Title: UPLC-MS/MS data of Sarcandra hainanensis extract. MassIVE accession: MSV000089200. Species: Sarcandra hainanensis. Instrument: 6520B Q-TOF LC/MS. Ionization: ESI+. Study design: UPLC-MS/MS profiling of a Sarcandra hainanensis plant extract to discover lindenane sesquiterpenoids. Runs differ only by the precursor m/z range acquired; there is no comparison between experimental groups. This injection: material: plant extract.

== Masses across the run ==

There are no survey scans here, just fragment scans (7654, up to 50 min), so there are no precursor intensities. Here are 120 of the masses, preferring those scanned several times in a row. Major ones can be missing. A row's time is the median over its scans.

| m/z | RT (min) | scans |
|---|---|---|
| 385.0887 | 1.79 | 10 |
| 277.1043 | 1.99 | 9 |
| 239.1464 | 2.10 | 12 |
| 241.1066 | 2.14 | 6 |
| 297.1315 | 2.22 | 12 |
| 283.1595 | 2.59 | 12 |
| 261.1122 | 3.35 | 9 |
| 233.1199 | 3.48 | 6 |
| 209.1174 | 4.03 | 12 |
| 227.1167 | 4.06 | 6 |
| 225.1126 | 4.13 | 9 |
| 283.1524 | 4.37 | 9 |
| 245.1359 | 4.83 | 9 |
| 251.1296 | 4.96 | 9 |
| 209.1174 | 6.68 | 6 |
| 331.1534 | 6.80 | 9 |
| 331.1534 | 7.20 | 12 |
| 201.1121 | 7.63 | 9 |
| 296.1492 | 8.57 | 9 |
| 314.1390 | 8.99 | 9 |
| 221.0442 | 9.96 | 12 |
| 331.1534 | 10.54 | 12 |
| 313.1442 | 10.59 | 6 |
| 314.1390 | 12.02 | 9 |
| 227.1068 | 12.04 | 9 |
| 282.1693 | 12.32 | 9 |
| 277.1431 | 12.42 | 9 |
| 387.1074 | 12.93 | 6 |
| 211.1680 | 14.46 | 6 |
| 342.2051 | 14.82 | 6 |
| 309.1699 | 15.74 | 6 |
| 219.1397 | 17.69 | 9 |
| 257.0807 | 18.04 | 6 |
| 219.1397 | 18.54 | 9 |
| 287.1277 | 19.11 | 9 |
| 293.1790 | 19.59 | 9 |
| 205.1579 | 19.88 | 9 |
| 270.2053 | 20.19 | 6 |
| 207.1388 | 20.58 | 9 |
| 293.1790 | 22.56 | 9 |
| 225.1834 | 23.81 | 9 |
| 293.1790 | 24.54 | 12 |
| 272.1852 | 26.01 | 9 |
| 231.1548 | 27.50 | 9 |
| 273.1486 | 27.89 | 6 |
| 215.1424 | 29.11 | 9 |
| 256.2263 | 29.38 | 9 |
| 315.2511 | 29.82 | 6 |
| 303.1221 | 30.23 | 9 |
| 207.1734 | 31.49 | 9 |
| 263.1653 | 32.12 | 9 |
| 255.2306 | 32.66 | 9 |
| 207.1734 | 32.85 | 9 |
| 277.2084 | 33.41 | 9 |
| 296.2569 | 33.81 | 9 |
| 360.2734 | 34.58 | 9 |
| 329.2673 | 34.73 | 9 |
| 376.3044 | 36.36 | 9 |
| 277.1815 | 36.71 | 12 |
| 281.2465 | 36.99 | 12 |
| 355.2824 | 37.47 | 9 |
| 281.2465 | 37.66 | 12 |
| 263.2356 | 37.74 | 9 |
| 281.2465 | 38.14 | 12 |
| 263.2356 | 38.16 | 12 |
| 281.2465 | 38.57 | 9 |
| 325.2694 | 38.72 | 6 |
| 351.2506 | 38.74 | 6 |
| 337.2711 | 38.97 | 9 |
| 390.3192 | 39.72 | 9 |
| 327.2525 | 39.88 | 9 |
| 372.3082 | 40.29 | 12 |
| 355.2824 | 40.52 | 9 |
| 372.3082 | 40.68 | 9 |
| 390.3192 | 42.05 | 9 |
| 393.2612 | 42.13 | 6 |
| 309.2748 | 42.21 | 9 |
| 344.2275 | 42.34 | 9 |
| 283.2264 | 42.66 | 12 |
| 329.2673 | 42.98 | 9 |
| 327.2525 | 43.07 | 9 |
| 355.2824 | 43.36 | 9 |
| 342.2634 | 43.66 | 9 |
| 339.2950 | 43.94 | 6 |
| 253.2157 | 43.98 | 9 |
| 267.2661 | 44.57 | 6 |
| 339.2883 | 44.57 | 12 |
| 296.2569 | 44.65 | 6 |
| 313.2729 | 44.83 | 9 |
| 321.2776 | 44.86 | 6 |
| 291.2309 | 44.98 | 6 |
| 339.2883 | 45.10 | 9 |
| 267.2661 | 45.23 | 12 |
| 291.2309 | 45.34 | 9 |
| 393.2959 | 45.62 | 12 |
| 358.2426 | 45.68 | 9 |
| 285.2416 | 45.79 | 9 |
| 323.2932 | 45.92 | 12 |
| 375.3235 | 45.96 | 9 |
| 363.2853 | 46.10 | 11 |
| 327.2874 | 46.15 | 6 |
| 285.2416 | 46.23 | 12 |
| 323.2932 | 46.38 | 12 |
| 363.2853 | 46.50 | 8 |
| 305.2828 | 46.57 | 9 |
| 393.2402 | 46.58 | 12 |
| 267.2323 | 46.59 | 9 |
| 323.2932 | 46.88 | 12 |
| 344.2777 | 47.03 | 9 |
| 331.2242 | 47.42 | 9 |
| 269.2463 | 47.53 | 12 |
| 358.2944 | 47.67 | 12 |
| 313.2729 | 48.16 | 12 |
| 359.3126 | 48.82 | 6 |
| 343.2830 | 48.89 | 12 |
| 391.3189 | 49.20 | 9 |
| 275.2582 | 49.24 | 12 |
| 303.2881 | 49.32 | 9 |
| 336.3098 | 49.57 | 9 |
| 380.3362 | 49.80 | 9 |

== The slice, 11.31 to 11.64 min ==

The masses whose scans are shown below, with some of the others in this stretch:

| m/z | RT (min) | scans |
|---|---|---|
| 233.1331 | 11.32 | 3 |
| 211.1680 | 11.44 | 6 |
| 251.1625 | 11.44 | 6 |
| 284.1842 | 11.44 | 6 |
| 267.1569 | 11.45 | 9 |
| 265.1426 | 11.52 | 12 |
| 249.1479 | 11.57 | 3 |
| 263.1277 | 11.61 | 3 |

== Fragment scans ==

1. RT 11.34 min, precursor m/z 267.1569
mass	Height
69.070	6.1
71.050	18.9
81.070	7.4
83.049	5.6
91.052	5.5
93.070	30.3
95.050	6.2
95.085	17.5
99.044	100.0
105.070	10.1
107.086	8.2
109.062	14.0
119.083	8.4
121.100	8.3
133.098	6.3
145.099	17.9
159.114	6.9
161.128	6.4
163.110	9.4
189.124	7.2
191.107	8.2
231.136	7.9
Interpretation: Ion formula C15H23O4+; adduct and structure open. Estimated probability 1.00.
Peaks:
- 69.070 = C5H9+
- 71.050 = C4H7O+
- 81.070 = C6H9+
- 83.049 = C5H7O+
- 91.052 = C7H7+
- 93.070 = C7H9+
- 95.050 = C6H7O+
- 95.085 = C7H11+
- 99.044 = C5H7O2+
- 105.070 = C8H9+
- 107.086 = C8H11+
- 119.083 = C9H11+
- 163.110 = C11H15O+
- 191.107 = C12H15O2+ (C3H8O2 lost)
- 231.136 = C15H19O2+ (2 H2O lost)

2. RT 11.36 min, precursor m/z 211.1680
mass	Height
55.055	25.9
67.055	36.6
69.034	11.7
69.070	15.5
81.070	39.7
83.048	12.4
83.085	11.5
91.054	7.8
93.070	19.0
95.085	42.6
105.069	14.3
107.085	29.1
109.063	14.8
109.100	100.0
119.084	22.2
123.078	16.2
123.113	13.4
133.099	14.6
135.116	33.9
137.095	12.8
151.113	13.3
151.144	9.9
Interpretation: Ion formula C13H23O2+; adduct and structure open. Estimated probability 1.00.
Peaks:
- 55.055 = C4H7+
- 67.055 = C5H7+
- 69.034 = C4H5O+
- 69.070 = C5H9+
- 81.070 = C6H9+
- 83.048 = C5H7O+
- 83.085 = C6H11+
- 91.054 = C7H7+
- 93.070 = C7H9+
- 95.085 = C7H11+
- 105.069 = C8H9+
- 107.085 = C8H11+
- 109.063 = C7H9O+
- 109.100 = C8H13+
- 123.078 = C8H11O+ (C5H12O lost)
- 135.116 = C10H15+ (C3H8O2 lost)
- 137.095 = C9H13O+ (C4H10O lost)
- 151.113 = C10H15O+ (C3H8O lost)

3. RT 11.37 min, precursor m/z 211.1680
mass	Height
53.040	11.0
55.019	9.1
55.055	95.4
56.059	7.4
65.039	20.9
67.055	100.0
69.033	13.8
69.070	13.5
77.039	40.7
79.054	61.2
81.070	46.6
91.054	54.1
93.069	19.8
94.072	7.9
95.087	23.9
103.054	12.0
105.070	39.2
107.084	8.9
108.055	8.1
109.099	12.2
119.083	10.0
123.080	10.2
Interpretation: Ion C13H23O2+, likely [M+H]+ of C13H22O2; structure open. Estimated probability 0.89.
Peaks:
- 53.040 = C4H5+
- 55.019 = C3H3O+
- 55.055 = C4H7+
- 65.039 = C5H5+
- 67.055 = C5H7+
- 69.033 = C4H5O+
- 69.070 = C5H9+
- 77.039 = C6H5+
- 79.054 = C6H7+
- 81.070 = C6H9+
- 91.054 = C7H7+
- 93.069 = C7H9+
- 95.087 = C7H11+
- 103.054 = C8H7+
- 105.070 = C8H9+
- 107.084 = C8H11+
- 109.099 = C8H13+
- 123.080 = C8H11O+ (C5H12O lost)

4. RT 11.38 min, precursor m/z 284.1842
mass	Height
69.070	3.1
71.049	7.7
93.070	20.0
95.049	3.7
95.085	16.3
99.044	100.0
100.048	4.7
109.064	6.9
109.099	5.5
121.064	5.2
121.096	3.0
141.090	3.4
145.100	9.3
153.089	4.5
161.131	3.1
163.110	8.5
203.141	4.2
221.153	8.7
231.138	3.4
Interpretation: Ion C15H26NO4+, likely [M+NH4]+ of C15H22O4; structure open. Estimated probability 0.89.
Peaks:
- 71.049 = C4H7O+
- 93.070 = C7H9+
- 95.085 = C7H11+
- 99.044 = C5H7O2+
- 109.064 = C7H9O+
- 121.064 = C8H9O+
- 153.089 = C9H13O2+
- 163.110 = C11H15O+
- 203.141 = C14H19O+
- 221.153 = C14H21O2+ (CH5NO2 lost)

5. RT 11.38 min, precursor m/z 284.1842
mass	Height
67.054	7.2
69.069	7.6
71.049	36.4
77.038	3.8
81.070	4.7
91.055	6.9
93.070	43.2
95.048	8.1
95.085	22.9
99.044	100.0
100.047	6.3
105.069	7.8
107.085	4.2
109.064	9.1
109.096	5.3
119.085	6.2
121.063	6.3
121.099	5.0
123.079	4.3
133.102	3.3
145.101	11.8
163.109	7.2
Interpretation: Ion C15H26NO4+, likely [M+NH4]+ of C15H22O4; structure open. Estimated probability 0.91.
Peaks:
- 67.054 = C5H7+
- 69.069 = C5H9+
- 71.049 = C4H7O+
- 81.070 = C6H9+
- 91.055 = C7H7+
- 93.070 = C7H9+
- 95.048 = C6H7O+
- 95.085 = C7H11+
- 99.044 = C5H7O2+
- 105.069 = C8H9+
- 107.085 = C8H11+
- 109.064 = C7H9O+
- 119.085 = C9H11+
- 121.063 = C8H9O+
- 123.079 = C8H11O+

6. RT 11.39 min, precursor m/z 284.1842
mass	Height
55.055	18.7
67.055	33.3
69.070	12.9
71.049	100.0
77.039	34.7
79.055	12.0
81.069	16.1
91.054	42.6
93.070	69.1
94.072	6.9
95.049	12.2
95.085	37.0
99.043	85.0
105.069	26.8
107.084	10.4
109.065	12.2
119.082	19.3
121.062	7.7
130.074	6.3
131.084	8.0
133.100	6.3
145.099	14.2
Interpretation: Ion C15H26NO4+, likely [M+NH4]+ of C15H22O4; structure open. Estimated probability 0.90.
Peaks:
- 55.055 = C4H7+
- 67.055 = C5H7+
- 69.070 = C5H9+
- 71.049 = C4H7O+
- 77.039 = C6H5+
- 79.055 = C6H7+
- 81.069 = C6H9+
- 91.054 = C7H7+
- 93.070 = C7H9+
- 95.049 = C6H7O+
- 95.085 = C7H11+
- 99.043 = C5H7O2+
- 105.069 = C8H9+
- 107.084 = C8H11+
- 109.065 = C7H9O+

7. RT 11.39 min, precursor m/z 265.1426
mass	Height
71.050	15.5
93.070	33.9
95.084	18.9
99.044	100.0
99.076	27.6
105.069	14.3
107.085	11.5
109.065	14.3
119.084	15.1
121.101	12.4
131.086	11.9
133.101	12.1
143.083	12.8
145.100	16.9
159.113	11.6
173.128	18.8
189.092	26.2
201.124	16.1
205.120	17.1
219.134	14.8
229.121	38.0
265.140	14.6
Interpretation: Ion formula C15H21O4+; adduct and structure open. Estimated probability 1.00.
Peaks:
- 71.050 = C4H7O+
- 93.070 = C7H9+
- 95.084 = C7H11+
- 99.044 = C5H7O2+
- 105.069 = C8H9+
- 107.085 = C8H11+
- 109.065 = C7H9O+
- 119.084 = C9H11+
- 205.120 = C13H17O2+ (C2H4O2 lost)
- 229.121 = C15H17O2+ (2 H2O lost)
- 265.140 = precursor

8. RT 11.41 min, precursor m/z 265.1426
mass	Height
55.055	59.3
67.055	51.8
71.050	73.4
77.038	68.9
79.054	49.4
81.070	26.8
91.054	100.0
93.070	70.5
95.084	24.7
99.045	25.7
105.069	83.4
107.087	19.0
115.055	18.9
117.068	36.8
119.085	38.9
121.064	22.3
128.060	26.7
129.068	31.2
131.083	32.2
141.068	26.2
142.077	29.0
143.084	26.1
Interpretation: Ion C15H21O4+, likely [M+H]+ of C15H20O4; structure open. Estimated probability 0.96.
Candidates for C15H20O4 [M+H]+, with the chance of each:
- C=C1C(=O)OCC1CC=C(C)CC1CC(C)C(=O)O1 (0.14)
- none of these (0.86)
Peaks:
- 55.055 = C4H7+
- 67.055 = C5H7+
- 71.050 = C4H7O+
- 77.038 = C6H5+
- 79.054 = C6H7+
- 81.070 = C6H9+
- 91.054 = C7H7+
- 93.070 = C7H9+
- 95.084 = C7H11+
- 99.045 = C5H7O2+
- 105.069 = C8H9+
- 107.087 = C8H11+
- 115.055 = C9H7+
- 117.068 = C9H9+
- 119.085 = C9H11+
- 121.064 = C8H9O+
- 143.084 = C11H11+

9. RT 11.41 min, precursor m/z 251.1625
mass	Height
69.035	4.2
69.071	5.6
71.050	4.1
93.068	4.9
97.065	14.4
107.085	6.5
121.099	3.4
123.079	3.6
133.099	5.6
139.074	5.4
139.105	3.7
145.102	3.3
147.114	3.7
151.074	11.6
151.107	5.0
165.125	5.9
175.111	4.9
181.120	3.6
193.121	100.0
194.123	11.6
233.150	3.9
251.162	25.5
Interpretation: Ion C15H23O3+, likely [M+H]+ of C15H22O3; structure open. Estimated probability 0.82.
Peaks:
- 69.035 = C4H5O+
- 69.071 = C5H9+
- 71.050 = C4H7O+
- 93.068 = C7H9+
- 97.065 = C6H9O+
- 107.085 = C8H11+
- 139.074 = C8H11O2+
- 151.074 = C9H11O2+
- 165.125 = C11H17O+ (C4H6O2 lost)
- 175.111 = C12H15O+ (C3H8O2 lost)
- 193.121 = C12H17O2+ (C3H6O lost)
- 251.162 = precursor

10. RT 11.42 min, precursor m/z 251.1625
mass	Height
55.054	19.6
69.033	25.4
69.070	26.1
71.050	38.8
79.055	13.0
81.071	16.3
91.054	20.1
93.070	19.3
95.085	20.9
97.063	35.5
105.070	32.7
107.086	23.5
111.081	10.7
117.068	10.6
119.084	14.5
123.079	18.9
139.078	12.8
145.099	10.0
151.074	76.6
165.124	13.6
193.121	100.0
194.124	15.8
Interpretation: Ion C15H23O3+, likely [M+H]+ of C15H22O3; structure open. Estimated probability 0.83.
Peaks:
- 55.054 = C4H7+
- 69.033 = C4H5O+
- 69.070 = C5H9+
- 71.050 = C4H7O+
- 79.055 = C6H7+
- 81.071 = C6H9+
- 91.054 = C7H7+
- 93.070 = C7H9+
- 95.085 = C7H11+
- 97.063 = C6H9O+
- 105.070 = C8H9+
- 107.086 = C8H11+
- 111.081 = C7H11O+
- 117.068 = C9H9+
- 119.084 = C9H11+
- 123.079 = C8H11O+
- 151.074 = C9H11O2+
- 193.121 = C12H17O2+ (C3H6O lost)

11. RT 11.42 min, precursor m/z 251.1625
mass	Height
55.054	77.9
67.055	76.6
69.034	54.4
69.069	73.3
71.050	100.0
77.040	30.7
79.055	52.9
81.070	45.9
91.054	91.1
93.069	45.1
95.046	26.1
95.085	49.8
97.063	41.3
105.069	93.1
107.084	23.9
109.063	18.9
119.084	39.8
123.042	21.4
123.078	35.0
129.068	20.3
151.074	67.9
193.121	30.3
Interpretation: Ion C15H23O3+, likely [M+H]+ of C15H22O3; structure open. Estimated probability 0.94.
Peaks:
- 55.054 = C4H7+
- 67.055 = C5H7+
- 69.034 = C4H5O+
- 69.069 = C5H9+
- 71.050 = C4H7O+
- 77.040 = C6H5+
- 79.055 = C6H7+
- 81.070 = C6H9+
- 91.054 = C7H7+
- 93.069 = C7H9+
- 95.085 = C7H11+
- 97.063 = C6H9O+
- 105.069 = C8H9+
- 107.084 = C8H11+
- 109.063 = C7H9O+
- 119.084 = C9H11+
- 151.074 = C9H11O2+
- 193.121 = C12H17O2+ (C3H6O lost)

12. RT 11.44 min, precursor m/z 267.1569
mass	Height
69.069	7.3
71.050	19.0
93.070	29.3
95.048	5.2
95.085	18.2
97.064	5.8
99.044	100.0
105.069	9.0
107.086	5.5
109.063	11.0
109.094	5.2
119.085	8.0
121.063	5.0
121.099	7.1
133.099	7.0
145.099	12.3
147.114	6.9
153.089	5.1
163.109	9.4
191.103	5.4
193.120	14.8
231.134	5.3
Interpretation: Ion formula C15H23O4+; adduct and structure open. Estimated probability 1.00.
Candidates for C15H24O5 [M+H-H2O]+, with the chance of each:
- Dihydroartemisinin, CC1CCC2C(C)C(O)OC3OC4(C)CCC1C32OO4 (0.12)
- none of these (0.88)
Peaks:
- 69.069 = C5H9+
- 71.050 = C4H7O+
- 93.070 = C7H9+
- 95.048 = C6H7O+
- 95.085 = C7H11+
- 97.064 = C6H9O+
- 99.044 = C5H7O2+
- 105.069 = C8H9+
- 107.086 = C8H11+
- 109.063 = C7H9O+
- 119.085 = C9H11+
- 121.063 = C8H9O+
- 153.089 = C9H13O2+
- 193.120 = C12H17O2+ (C3H6O2 lost)

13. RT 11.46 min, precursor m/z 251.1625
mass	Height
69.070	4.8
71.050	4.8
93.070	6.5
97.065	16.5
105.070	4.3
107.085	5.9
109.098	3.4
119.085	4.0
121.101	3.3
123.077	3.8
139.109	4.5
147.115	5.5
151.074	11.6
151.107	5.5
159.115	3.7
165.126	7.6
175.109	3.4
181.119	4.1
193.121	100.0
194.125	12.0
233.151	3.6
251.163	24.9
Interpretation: Ion C15H23O3+, likely [M+H]+ of C15H22O3; structure open. Estimated probability 0.82.
Peaks:
- 69.070 = C5H9+
- 71.050 = C4H7O+
- 93.070 = C7H9+
- 97.065 = C6H9O+
- 105.070 = C8H9+
- 107.085 = C8H11+
- 147.115 = C11H15+
- 151.074 = C9H11O2+
- 165.126 = C11H17O+ (C4H6O2 lost)
- 193.121 = C12H17O2+ (C3H6O lost)
- 251.163 = precursor

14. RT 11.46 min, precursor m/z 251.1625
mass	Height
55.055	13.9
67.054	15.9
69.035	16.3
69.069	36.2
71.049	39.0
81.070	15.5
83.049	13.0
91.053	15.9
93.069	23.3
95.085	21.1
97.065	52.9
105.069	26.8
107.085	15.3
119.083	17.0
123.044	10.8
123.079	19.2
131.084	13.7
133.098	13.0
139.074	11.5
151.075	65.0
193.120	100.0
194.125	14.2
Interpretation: Ion C15H23O3+, likely [M+H]+ of C15H22O3; structure open. Estimated probability 0.83.
Peaks:
- 55.055 = C4H7+
- 67.054 = C5H7+
- 69.069 = C5H9+
- 71.049 = C4H7O+
- 81.070 = C6H9+
- 83.049 = C5H7O+
- 91.053 = C7H7+
- 93.069 = C7H9+
- 95.085 = C7H11+
- 97.065 = C6H9O+
- 105.069 = C8H9+
- 107.085 = C8H11+
- 123.044 = C7H7O2+
- 123.079 = C8H11O+
- 139.074 = C8H11O2+
- 151.075 = C9H11O2+
- 193.120 = C12H17O2+ (C3H6O lost)

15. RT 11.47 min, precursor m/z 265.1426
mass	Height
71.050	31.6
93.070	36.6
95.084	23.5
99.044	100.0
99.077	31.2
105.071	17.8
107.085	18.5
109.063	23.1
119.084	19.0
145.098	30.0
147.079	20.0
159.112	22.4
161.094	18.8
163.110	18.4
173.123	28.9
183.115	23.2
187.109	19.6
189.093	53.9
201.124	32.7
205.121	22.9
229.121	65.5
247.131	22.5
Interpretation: Ion formula C15H21O4+; adduct and structure open. Estimated probability 1.00.
Peaks:
- 71.050 = C4H7O+
- 93.070 = C7H9+
- 95.084 = C7H11+
- 99.044 = C5H7O2+
- 107.085 = C8H11+
- 119.084 = C9H11+
- 147.079 = C10H11O+
- 161.094 = C11H13O+
- 163.110 = C11H15O+
- 183.115 = C14H15+
- 187.109 = C13H15O+ (C2H6O3 lost)
- 205.121 = C13H17O2+ (C2H4O2 lost)
- 229.121 = C15H17O2+ (2 H2O lost)
- 247.131 = C15H19O3+ (H2O lost)

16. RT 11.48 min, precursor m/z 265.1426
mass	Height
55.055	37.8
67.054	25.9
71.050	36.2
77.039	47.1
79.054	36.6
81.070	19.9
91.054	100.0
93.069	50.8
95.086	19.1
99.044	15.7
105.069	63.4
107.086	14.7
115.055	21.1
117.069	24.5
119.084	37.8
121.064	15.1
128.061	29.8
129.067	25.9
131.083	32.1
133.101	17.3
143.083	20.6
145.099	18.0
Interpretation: Ion C15H21O4+, likely [M+H]+ of C15H20O4; structure open. Estimated probability 0.97.
Candidates for C15H20O4 [M+H]+, with the chance of each:
- C=C1C(=O)OCC1CC=C(C)CC1CC(C)C(=O)O1 (0.14)
- none of these (0.86)
Peaks:
- 55.055 = C4H7+
- 67.054 = C5H7+
- 77.039 = C6H5+
- 79.054 = C6H7+
- 81.070 = C6H9+
- 91.054 = C7H7+
- 93.069 = C7H9+
- 95.086 = C7H11+
- 99.044 = C5H7O2+
- 105.069 = C8H9+
- 107.086 = C8H11+
- 115.055 = C9H7+
- 117.069 = C9H9+
- 119.084 = C9H11+
- 121.064 = C8H9O+
- 143.083 = C11H11+

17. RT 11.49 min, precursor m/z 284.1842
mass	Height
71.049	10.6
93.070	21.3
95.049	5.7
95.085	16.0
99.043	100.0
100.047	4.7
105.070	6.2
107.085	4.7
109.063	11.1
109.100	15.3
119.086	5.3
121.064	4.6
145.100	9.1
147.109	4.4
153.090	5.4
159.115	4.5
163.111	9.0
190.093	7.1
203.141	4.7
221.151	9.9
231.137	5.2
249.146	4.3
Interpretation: Ion C15H26NO4+, likely [M+NH4]+ of C15H22O4; structure open. Estimated probability 0.88.
Peaks:
- 71.049 = C4H7O+
- 93.070 = C7H9+
- 95.049 = C6H7O+
- 95.085 = C7H11+
- 99.043 = C5H7O2+
- 105.070 = C8H9+
- 107.085 = C8H11+
- 109.063 = C7H9O+
- 109.100 = C8H13+
- 119.086 = C9H11+
- 121.064 = C8H9O+
- 153.090 = C9H13O2+
- 159.115 = C12H15+
- 163.111 = C11H15O+
- 203.141 = C14H19O+
- 221.151 = C14H21O2+ (CH5NO2 lost)
- 231.137 = C15H19O2+ (2 H2O + NH3 lost)
- 249.146 = C15H21O3+ (H2O + NH3 lost)

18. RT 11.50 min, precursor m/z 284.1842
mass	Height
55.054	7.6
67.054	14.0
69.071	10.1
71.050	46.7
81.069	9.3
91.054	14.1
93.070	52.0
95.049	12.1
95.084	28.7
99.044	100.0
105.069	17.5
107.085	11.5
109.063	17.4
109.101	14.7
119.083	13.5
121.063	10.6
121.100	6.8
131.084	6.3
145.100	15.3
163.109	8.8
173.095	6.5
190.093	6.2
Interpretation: Ion C15H26NO4+, likely [M+NH4]+ of C15H22O4; structure open. Estimated probability 0.91.
Peaks:
- 55.054 = C4H7+
- 67.054 = C5H7+
- 69.071 = C5H9+
- 71.050 = C4H7O+
- 81.069 = C6H9+
- 91.054 = C7H7+
- 93.070 = C7H9+
- 95.049 = C6H7O+
- 95.084 = C7H11+
- 99.044 = C5H7O2+
- 105.069 = C8H9+
- 107.085 = C8H11+
- 109.063 = C7H9O+
- 109.101 = C8H13+
- 119.083 = C9H11+
- 121.063 = C8H9O+
- 173.095 = C12H13O+

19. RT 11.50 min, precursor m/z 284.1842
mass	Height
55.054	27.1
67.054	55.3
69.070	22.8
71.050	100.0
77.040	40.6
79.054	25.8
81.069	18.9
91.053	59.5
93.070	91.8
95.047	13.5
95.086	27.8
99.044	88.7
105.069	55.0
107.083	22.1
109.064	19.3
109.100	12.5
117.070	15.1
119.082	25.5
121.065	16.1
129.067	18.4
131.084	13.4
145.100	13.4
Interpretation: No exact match. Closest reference: 3-methylidene-4-[(E)-3-methyl-4-(4-methyl-5-oxooxolan-2-yl)but-2-enyl]oxolan-2-one, C=C1C(=O)OCC1CC=C(C)CC1CC(C)C(=O)O1 ([M+NH4]+ 282.1700), shifted by +2.0157 (+H2). (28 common, 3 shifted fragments) Likely C15H22O4, observed as [M+NH4]+. Treat the relationship as a lead only.
Peaks:
- 55.054 = C4H7+
- 67.054 = C5H7+
- 69.070 = C5H9+
- 71.050 = C4H7O+
- 79.054 = C6H7+
- 81.069 = C6H9+
- 91.053 = C7H7+
- 93.070 = C7H9+
- 95.086 = C7H11+
- 99.044 = C5H7O2+
- 105.069 = C8H9+
- 109.064 = C7H9O+
- 109.100 = C8H13+
- 117.070 = C9H9+
- 121.065 = C8H9O+

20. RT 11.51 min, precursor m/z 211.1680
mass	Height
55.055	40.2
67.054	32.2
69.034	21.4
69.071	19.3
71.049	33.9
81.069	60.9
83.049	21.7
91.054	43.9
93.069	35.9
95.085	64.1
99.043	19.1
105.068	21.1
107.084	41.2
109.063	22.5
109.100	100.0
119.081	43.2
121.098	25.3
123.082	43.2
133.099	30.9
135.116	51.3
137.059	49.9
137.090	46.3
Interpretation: Ion C13H23O2+, likely [M+H]+ of C13H22O2; structure open. Estimated probability 0.75.
Peaks:
- 55.055 = C4H7+
- 67.054 = C5H7+
- 69.034 = C4H5O+
- 71.049 = C4H7O+
- 81.069 = C6H9+
- 83.049 = C5H7O+
- 91.054 = C7H7+
- 93.069 = C7H9+
- 95.085 = C7H11+
- 99.043 = C5H7O2+
- 105.068 = C8H9+
- 107.084 = C8H11+
- 109.063 = C7H9O+
- 109.100 = C8H13+
- 135.116 = C10H15+ (C3H8O2 lost)

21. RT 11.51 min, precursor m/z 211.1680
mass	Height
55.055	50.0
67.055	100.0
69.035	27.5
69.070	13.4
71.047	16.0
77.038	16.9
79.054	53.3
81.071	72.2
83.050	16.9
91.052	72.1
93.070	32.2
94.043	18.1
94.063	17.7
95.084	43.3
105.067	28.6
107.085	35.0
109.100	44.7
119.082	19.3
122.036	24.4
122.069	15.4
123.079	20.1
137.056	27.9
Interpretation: Ion C13H23O2+, likely [M+H]+ of C13H22O2; structure open. Estimated probability 0.82.
Peaks:
- 55.055 = C4H7+
- 67.055 = C5H7+
- 69.035 = C4H5O+
- 69.070 = C5H9+
- 77.038 = C6H5+
- 79.054 = C6H7+
- 81.071 = C6H9+
- 91.052 = C7H7+
- 93.070 = C7H9+
- 95.084 = C7H11+
- 107.085 = C8H11+
- 109.100 = C8H13+
- 123.079 = C8H11O+ (C5H12O lost)

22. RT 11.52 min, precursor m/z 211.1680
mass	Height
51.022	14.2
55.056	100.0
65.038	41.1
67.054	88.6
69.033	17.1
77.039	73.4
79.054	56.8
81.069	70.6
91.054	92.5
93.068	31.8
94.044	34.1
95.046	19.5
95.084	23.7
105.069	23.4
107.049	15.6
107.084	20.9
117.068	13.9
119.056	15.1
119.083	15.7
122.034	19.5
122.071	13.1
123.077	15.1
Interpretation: Ion C13H23O2+, likely [M+H]+ of C13H22O2; structure open. A better scan would help confirm this. Estimated probability 0.76.
Peaks:
- 51.022 = C4H3+
- 65.038 = C5H5+
- 67.054 = C5H7+
- 69.033 = C4H5O+
- 77.039 = C6H5+
- 79.054 = C6H7+
- 81.069 = C6H9+
- 91.054 = C7H7+
- 95.084 = C7H11+
- 105.069 = C8H9+
- 107.049 = C7H7O+
- 107.084 = C8H11+

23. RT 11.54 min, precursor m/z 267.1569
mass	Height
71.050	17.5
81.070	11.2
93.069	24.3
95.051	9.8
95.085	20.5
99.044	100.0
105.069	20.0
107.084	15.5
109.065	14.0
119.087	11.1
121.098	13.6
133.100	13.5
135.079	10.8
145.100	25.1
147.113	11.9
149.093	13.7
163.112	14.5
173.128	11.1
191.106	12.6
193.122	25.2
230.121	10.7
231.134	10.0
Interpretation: Ion formula C15H23O4+; adduct and structure open. Estimated probability 0.99.
Candidates, with the chance of each:
- CC1=COC2OC3(C)CCC4C(C)CCC1C24OO3 as [M+H]+ (0.07)
- Deoxyartemisinin, CC1CCC2C(C)C(=O)OC3OC4(C)CCC1C32O4 as [M+H]+ (0.06)
- Dihydroartemisinin, CC1CCC2C(C)C(O)OC3OC4(C)CCC1C32OO4 as [M+H-H2O]+ (0.03)
- none of these (0.84)
Peaks:
- 81.070 = C6H9+
- 93.069 = C7H9+
- 95.085 = C7H11+
- 99.044 = C5H7O2+
- 105.069 = C8H9+
- 107.084 = C8H11+
- 109.065 = C7H9O+
- 135.079 = C9H11O+
- 163.112 = C11H15O+
- 191.106 = C12H15O2+ (C3H8O2 lost)
- 193.122 = C12H17O2+ (C3H6O2 lost)

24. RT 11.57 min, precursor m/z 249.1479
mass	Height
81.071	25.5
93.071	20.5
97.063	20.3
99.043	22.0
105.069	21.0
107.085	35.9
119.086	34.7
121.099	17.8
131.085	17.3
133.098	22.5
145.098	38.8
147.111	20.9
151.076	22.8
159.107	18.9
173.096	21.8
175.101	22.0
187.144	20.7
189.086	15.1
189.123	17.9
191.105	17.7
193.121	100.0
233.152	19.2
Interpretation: Ion C15H21O3+, likely [M+H]+ of C15H20O3; structure open. Estimated probability 0.81.
Peaks:
- 81.071 = C6H9+
- 93.071 = C7H9+
- 97.063 = C6H9O+
- 99.043 = C5H7O2+
- 105.069 = C8H9+
- 107.085 = C8H11+
- 119.086 = C9H11+
- 173.096 = C12H13O+ (C3H8O2 lost)
- 191.105 = C12H15O2+ (C3H6O lost)
- 193.121 = C12H17O2+ (C3H4O lost)

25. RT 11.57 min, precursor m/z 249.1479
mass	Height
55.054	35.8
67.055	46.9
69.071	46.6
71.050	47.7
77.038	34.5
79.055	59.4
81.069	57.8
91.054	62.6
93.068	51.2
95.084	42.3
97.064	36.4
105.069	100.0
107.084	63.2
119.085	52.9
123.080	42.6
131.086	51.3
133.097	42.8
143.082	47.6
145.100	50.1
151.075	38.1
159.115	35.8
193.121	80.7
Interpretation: Ion C15H21O3+, likely [M+H]+ of C15H20O3; structure open. Estimated probability 0.82.
Peaks:
- 55.054 = C4H7+
- 69.071 = C5H9+
- 71.050 = C4H7O+
- 77.038 = C6H5+
- 79.055 = C6H7+
- 81.069 = C6H9+
- 91.054 = C7H7+
- 95.084 = C7H11+
- 97.064 = C6H9O+
- 105.069 = C8H9+
- 107.084 = C8H11+
- 119.085 = C9H11+
- 123.080 = C8H11O+
- 151.075 = C9H11O2+ (C6H10O lost)
- 159.115 = C12H15+ (C3H6O3 lost)
- 193.121 = C12H17O2+ (C3H4O lost)

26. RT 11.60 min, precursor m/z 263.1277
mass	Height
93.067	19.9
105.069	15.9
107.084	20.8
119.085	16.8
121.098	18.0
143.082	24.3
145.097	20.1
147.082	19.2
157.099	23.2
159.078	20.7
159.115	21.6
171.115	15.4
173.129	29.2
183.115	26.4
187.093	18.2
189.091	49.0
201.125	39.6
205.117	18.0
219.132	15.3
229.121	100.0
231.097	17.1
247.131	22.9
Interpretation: Ion formula C15H19O4+; adduct and structure open.

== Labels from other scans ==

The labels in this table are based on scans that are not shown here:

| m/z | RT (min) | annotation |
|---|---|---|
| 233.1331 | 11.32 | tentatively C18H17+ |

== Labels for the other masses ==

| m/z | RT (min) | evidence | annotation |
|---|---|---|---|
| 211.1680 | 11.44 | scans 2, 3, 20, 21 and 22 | probably C13H22O2 [M+H]+ |
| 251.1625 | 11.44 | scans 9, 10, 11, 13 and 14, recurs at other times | probably C15H22O3 [M+H]+ (perhaps background, or a peak's tail) |
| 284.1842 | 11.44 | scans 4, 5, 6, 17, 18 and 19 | probably C15H22O4 [M+NH4]+ |
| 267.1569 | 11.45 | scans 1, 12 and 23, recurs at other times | C15H23O4+ (perhaps background, or a peak's tail) |
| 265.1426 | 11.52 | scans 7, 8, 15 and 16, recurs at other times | probably C15H20O4 [M+H]+ (perhaps background, or a peak's tail) |
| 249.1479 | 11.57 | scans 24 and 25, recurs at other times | probably C15H20O3 [M+H]+ (perhaps background, or a peak's tail) |
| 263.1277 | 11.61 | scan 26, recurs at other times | probably C15H19O4+ (perhaps background, or a peak's tail) |